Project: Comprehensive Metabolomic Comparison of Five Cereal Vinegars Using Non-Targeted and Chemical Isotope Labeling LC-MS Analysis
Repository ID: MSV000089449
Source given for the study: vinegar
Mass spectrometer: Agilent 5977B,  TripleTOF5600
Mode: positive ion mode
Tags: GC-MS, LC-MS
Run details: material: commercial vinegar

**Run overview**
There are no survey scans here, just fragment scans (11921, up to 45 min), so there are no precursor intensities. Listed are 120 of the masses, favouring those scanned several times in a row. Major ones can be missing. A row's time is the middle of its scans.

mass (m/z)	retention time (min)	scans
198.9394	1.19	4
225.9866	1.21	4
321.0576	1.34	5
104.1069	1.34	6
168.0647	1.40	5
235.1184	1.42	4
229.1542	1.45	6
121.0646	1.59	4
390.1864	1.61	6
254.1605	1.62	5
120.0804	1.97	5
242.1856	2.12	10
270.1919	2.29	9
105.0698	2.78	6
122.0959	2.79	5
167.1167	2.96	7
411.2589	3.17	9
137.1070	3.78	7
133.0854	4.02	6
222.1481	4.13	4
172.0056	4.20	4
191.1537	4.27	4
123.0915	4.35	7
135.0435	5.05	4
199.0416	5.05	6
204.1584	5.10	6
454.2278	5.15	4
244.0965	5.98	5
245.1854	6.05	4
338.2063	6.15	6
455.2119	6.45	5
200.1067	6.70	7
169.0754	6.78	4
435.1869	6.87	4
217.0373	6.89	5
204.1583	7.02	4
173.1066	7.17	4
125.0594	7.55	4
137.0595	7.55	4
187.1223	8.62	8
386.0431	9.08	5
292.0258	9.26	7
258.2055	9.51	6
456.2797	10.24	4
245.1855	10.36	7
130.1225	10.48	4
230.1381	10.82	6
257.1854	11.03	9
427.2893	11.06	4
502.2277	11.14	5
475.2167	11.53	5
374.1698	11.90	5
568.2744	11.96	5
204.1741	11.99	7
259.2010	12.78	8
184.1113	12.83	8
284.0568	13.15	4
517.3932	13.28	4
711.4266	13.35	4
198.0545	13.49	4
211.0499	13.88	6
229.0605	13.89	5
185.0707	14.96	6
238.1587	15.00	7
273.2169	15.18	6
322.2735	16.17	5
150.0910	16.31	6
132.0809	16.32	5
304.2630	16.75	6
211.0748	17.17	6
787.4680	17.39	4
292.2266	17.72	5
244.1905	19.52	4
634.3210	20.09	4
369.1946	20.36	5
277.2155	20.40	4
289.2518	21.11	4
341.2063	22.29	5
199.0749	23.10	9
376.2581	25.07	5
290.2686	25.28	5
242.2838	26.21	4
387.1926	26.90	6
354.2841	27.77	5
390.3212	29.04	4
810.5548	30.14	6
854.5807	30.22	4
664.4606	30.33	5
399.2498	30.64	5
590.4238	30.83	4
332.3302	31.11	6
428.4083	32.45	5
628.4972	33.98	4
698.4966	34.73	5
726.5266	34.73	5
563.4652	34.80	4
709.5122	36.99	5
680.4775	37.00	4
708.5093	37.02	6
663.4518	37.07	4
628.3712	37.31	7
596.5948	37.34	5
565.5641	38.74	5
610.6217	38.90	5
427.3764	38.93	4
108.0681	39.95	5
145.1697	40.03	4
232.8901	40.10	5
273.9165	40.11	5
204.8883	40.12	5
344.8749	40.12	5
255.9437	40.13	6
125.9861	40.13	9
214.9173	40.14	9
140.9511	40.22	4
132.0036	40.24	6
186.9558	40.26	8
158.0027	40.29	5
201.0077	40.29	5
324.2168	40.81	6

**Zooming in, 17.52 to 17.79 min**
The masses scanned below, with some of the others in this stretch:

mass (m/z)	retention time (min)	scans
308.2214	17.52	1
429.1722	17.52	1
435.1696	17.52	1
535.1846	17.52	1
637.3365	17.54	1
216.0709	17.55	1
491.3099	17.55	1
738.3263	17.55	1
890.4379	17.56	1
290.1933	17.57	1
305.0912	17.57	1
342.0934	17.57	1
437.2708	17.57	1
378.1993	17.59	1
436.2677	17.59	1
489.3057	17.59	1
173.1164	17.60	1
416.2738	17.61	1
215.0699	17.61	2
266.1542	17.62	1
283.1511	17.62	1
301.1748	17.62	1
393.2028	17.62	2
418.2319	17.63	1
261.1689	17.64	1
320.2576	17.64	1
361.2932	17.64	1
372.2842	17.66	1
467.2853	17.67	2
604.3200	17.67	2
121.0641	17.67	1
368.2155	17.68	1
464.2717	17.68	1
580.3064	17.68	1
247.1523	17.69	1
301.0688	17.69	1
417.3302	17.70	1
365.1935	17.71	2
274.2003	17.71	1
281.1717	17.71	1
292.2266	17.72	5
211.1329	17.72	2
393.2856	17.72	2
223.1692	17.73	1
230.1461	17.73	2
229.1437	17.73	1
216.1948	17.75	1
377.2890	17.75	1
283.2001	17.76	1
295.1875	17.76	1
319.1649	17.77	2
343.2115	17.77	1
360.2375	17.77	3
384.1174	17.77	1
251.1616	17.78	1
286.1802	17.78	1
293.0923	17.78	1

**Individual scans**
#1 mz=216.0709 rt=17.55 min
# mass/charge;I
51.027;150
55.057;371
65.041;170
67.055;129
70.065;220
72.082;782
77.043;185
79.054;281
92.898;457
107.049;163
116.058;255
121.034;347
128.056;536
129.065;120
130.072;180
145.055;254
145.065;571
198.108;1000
Precursor loses C3H2O3 to 130.072. By mass alone: 79.054 C6H7+, 70.065 C4H8N+, 67.055 C5H7+. Possible markers: 70.065 (proline immonium). No formula scored well. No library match.

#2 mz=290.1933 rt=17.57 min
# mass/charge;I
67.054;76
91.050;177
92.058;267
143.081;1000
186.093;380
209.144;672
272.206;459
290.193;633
By mass alone: 67.054 C5H7+. No formula scored well. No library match.

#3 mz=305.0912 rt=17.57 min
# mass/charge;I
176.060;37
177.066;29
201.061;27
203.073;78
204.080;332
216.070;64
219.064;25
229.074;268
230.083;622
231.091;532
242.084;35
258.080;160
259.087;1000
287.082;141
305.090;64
Likely formula C18H12N2O3 ([M+H]+, ion C18H13N2O3+).
Assigned peaks: m/z 305.090 C18H13N2O3+ (precursor); m/z 287.082 C18H11N2O2+ loss of H2O; m/z 259.087 C17H11N2O+ loss of CH2O2; m/z 258.080 C17H10N2O+•; m/z 231.091 C16H11N2+ loss of C2H2O3; m/z 204.080 C15H10N+

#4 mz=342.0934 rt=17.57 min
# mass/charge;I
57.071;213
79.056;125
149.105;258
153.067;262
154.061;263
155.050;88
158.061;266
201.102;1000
By mass alone: 154.061 C6H8N3O2+, 57.071 C4H9+. No formula scored well. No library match.

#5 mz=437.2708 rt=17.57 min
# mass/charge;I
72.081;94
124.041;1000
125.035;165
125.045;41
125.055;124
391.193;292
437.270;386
By mass alone: 124.041 C6H6NO2+, 72.081 C4H10N+. No formula scored well. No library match.

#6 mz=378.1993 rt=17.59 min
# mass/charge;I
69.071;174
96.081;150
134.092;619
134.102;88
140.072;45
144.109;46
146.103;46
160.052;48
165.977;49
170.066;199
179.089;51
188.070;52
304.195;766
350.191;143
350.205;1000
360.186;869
Precursor loses CO to 350.205. By mass alone: 96.081 C6H10N+, 69.071 C5H9+. No formula scored well. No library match.

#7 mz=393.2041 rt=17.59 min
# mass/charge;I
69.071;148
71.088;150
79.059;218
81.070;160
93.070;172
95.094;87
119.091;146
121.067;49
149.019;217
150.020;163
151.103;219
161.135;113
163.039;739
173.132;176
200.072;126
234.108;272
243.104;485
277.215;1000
By mass alone: 93.070 C7H9+, 81.070 C6H9+, 69.071 C5H9+. No formula scored well. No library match.

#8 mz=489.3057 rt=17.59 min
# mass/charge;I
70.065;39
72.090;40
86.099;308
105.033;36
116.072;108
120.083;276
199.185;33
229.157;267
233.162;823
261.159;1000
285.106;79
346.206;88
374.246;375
Likely formula C26H40N4O5 ([M+H]+, ion C26H41N4O5+). Likely class: Polypeptides.
Assigned peaks: m/z 374.246 C21H32N3O3+; m/z 261.159 C15H21N2O2+; m/z 229.157 C14H19N3+•; m/z 116.072 C5H10NO2+

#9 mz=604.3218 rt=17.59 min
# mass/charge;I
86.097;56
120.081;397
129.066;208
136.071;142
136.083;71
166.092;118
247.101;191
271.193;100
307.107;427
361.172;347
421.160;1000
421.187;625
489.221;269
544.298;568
By mass alone: 120.081 C8H10N+, 86.097 C5H12N+. Possible markers: 120.081 (phenylalanine immonium). No formula scored well. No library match.

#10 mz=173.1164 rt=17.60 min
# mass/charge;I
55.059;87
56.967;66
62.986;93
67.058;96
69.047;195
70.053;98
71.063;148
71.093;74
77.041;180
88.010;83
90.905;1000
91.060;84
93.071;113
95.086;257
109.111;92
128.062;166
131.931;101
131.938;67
Ion formula probably C9H17O3+. This spectrum alone may not be enough to confirm it. Much of the strong signal is not assigned to this ion.

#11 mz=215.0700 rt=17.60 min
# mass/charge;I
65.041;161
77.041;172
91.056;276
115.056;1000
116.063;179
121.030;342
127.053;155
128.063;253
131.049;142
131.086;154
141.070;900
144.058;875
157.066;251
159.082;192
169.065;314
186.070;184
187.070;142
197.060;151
Likely formula C13H10O3 ([M+H]+, ion C13H11O3+).
Assigned peaks: m/z 197.060 C13H9O2+ loss of H2O; m/z 169.065 C12H9O+ loss of CH2O2; m/z 157.066 C11H9O+ loss of C2H2O2; m/z 144.058 C10H8O+•; m/z 141.070 C11H9+ loss of C2H2O3; m/z 131.086 C10H11+ loss of C3O3; m/z 131.049 C9H7O+ loss of C4H4O2; m/z 128.063 C10H8+•; m/z 127.053 C10H7+ loss of C3H4O3; m/z 116.063 C9H8+•

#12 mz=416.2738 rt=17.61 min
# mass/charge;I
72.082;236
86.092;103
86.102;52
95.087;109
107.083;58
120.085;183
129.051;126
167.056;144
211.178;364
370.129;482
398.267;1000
Tentatively CC1C(O)CCC2(C)C1CCC1C3CC=C(c4cncc(C(F)F)c4)C3(C)CCC12 (C26H35F2NO, [M+H]+).

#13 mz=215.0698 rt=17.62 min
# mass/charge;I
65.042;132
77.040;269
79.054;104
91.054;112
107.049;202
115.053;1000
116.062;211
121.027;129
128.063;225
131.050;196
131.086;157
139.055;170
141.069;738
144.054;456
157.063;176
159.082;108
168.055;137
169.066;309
Likely formula C13H10O3 ([M+H]+, ion C13H11O3+).
Assigned peaks: m/z 169.066 C12H9O+ loss of CH2O2; m/z 159.082 C11H11O+ loss of C2O2; m/z 141.069 C11H9+ loss of C2H2O3; m/z 139.055 C11H7+ loss of C2H4O3; m/z 131.086 C10H11+ loss of C3O3; m/z 131.050 C9H7O+ loss of C4H4O2; m/z 128.063 C10H8+•; m/z 121.027 C7H5O2+ loss of C6H6O; m/z 116.062 C9H8+•; m/z 107.049 C7H7O+; m/z 91.054 C7H7+; m/z 79.054 C6H7+; m/z 77.040 C6H5+

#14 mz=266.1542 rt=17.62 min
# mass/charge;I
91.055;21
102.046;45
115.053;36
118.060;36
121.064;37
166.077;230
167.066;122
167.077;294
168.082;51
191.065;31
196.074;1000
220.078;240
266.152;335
Formula candidates: C18H20NO+, score 0.89. If right, neutral C18H19NO, [M+H]+. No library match.

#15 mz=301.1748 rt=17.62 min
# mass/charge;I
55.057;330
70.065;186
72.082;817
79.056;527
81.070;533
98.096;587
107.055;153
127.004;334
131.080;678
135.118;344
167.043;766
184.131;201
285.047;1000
Precursor loses C8H13NO5 to 98.096. By mass alone: 131.080 C5H11N2O2+, 127.004 C5H3O4+, 98.096 C6H12N+, 81.070 C6H9+, 70.065 C4H8N+. Possible markers: 70.065 (proline immonium). No formula scored well. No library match.

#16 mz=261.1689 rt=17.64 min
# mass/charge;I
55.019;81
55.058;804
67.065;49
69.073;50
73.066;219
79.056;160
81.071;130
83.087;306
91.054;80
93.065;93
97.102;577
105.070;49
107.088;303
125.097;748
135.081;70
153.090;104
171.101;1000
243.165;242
By mass alone: 125.097 C8H13O+, 97.102 C7H13+, 81.071 C6H9+. No formula scored well. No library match.

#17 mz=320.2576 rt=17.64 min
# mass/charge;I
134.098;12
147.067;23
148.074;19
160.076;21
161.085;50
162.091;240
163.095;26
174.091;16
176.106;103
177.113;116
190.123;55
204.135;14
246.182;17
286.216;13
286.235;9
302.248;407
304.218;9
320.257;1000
Likely formula C20H33NO2 ([M+H]+, ion C20H34NO2+).
Assigned peaks: m/z 320.257 C20H34NO2+ (precursor); m/z 302.248 C20H32NO+ loss of H2O; m/z 190.123 C12H16NO+; m/z 176.106 C11H14NO+; m/z 162.091 C10H12NO+; m/z 161.085 C10H11NO+•; m/z 160.076 C10H10NO+

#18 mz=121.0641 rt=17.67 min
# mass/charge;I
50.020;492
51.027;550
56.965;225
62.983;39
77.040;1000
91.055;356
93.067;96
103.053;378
Composition C8H9O+; not identified further.
Assigned peaks: m/z 103.053 C8H7+ loss of H2O; m/z 91.055 C7H7+ loss of CH2O; m/z 77.040 C6H5+ loss of C2H4O

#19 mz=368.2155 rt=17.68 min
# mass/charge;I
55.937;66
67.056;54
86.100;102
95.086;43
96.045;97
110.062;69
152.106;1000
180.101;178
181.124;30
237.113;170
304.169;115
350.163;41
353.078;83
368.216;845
By mass alone: 96.045 C5H6NO+. Formula candidates: C18H30N3O5+, score 0.11. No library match.

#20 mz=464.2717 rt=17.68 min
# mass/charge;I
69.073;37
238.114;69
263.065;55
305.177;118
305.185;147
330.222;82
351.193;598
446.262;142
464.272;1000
Ion formula probably C22H39N3NaO6+.
Assigned peaks: m/z 464.272 C22H39N3NaO6+ (precursor); m/z 446.262 C22H37N3NaO5+ loss of H2O; m/z 305.177 C18H25O4+; m/z 263.065 C10H12N2NaO5+

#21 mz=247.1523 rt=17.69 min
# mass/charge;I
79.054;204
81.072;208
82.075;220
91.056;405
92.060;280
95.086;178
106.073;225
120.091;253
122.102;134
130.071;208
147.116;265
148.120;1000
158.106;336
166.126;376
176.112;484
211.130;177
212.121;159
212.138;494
Ion formula probably C12H23O5+. Another ion of the same compound would help confirm this. Much of the strong signal is not assigned to this ion.

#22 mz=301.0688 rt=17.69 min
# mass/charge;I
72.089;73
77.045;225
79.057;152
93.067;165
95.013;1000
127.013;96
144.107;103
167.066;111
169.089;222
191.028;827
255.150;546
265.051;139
Ion formula probably C16H13O6+.

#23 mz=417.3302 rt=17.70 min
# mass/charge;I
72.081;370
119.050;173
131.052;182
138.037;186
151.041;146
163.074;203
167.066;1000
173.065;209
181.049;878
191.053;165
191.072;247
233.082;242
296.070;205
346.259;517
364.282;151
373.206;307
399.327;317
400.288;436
By mass alone: 72.081 C4H10N+. No formula scored well. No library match.

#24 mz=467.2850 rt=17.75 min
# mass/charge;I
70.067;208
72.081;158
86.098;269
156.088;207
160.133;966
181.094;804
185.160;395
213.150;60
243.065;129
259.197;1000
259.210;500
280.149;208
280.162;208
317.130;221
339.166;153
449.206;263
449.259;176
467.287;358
Composition C23H39N4O6+; not identified further. This scan alone may not settle the call.

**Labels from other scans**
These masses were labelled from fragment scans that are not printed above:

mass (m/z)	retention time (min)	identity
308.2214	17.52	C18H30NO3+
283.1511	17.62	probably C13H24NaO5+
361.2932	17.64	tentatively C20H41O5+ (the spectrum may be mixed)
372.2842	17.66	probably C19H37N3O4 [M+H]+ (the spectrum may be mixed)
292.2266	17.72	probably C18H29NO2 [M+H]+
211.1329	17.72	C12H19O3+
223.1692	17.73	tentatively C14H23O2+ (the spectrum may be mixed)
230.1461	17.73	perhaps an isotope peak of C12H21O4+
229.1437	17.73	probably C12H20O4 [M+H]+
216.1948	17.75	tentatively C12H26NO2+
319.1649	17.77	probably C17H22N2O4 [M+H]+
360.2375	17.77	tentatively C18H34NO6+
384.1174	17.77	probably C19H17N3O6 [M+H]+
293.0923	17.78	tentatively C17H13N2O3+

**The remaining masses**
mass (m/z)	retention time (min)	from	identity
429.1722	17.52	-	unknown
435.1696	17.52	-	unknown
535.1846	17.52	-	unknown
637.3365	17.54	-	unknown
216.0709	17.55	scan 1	unknown
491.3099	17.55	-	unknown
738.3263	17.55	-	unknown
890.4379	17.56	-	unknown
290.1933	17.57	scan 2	unknown
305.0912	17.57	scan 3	probably C18H12N2O3 [M+H]+
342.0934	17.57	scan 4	unknown
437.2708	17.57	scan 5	unknown
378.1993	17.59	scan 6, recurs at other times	unknown (perhaps background, or a peak's tail)
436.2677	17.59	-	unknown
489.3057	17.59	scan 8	probably C26H40N4O5 [M+H]+
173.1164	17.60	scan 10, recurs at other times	tentatively C9H17O3+ (the spectrum may be mixed) (perhaps background, or a peak's tail)
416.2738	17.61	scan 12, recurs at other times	tentatively CC1C(O)CCC2(C)C1CCC1C3CC=C(c4cncc(C(F)F)c4)C3(C)CCC12, C26H35F2NO [M+H]+ (perhaps background, or a peak's tail)
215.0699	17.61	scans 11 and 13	probably C13H10O3 [M+H]+
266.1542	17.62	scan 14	unknown
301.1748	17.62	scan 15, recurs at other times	unknown (perhaps background, or a peak's tail)
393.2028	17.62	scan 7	unknown
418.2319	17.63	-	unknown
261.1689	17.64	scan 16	unknown
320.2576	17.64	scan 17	probably C20H33NO2 [M+H]+
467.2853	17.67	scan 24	probably C23H39N4O6+
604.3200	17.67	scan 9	unknown
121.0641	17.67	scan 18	C8H9O+
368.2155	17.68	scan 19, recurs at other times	unknown (perhaps background, or a peak's tail)
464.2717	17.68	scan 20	tentatively C22H39N3NaO6+
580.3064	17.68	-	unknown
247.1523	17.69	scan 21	tentatively C12H23O5+ (the spectrum may be mixed)
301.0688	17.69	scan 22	tentatively C16H13O6+
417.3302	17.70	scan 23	unknown
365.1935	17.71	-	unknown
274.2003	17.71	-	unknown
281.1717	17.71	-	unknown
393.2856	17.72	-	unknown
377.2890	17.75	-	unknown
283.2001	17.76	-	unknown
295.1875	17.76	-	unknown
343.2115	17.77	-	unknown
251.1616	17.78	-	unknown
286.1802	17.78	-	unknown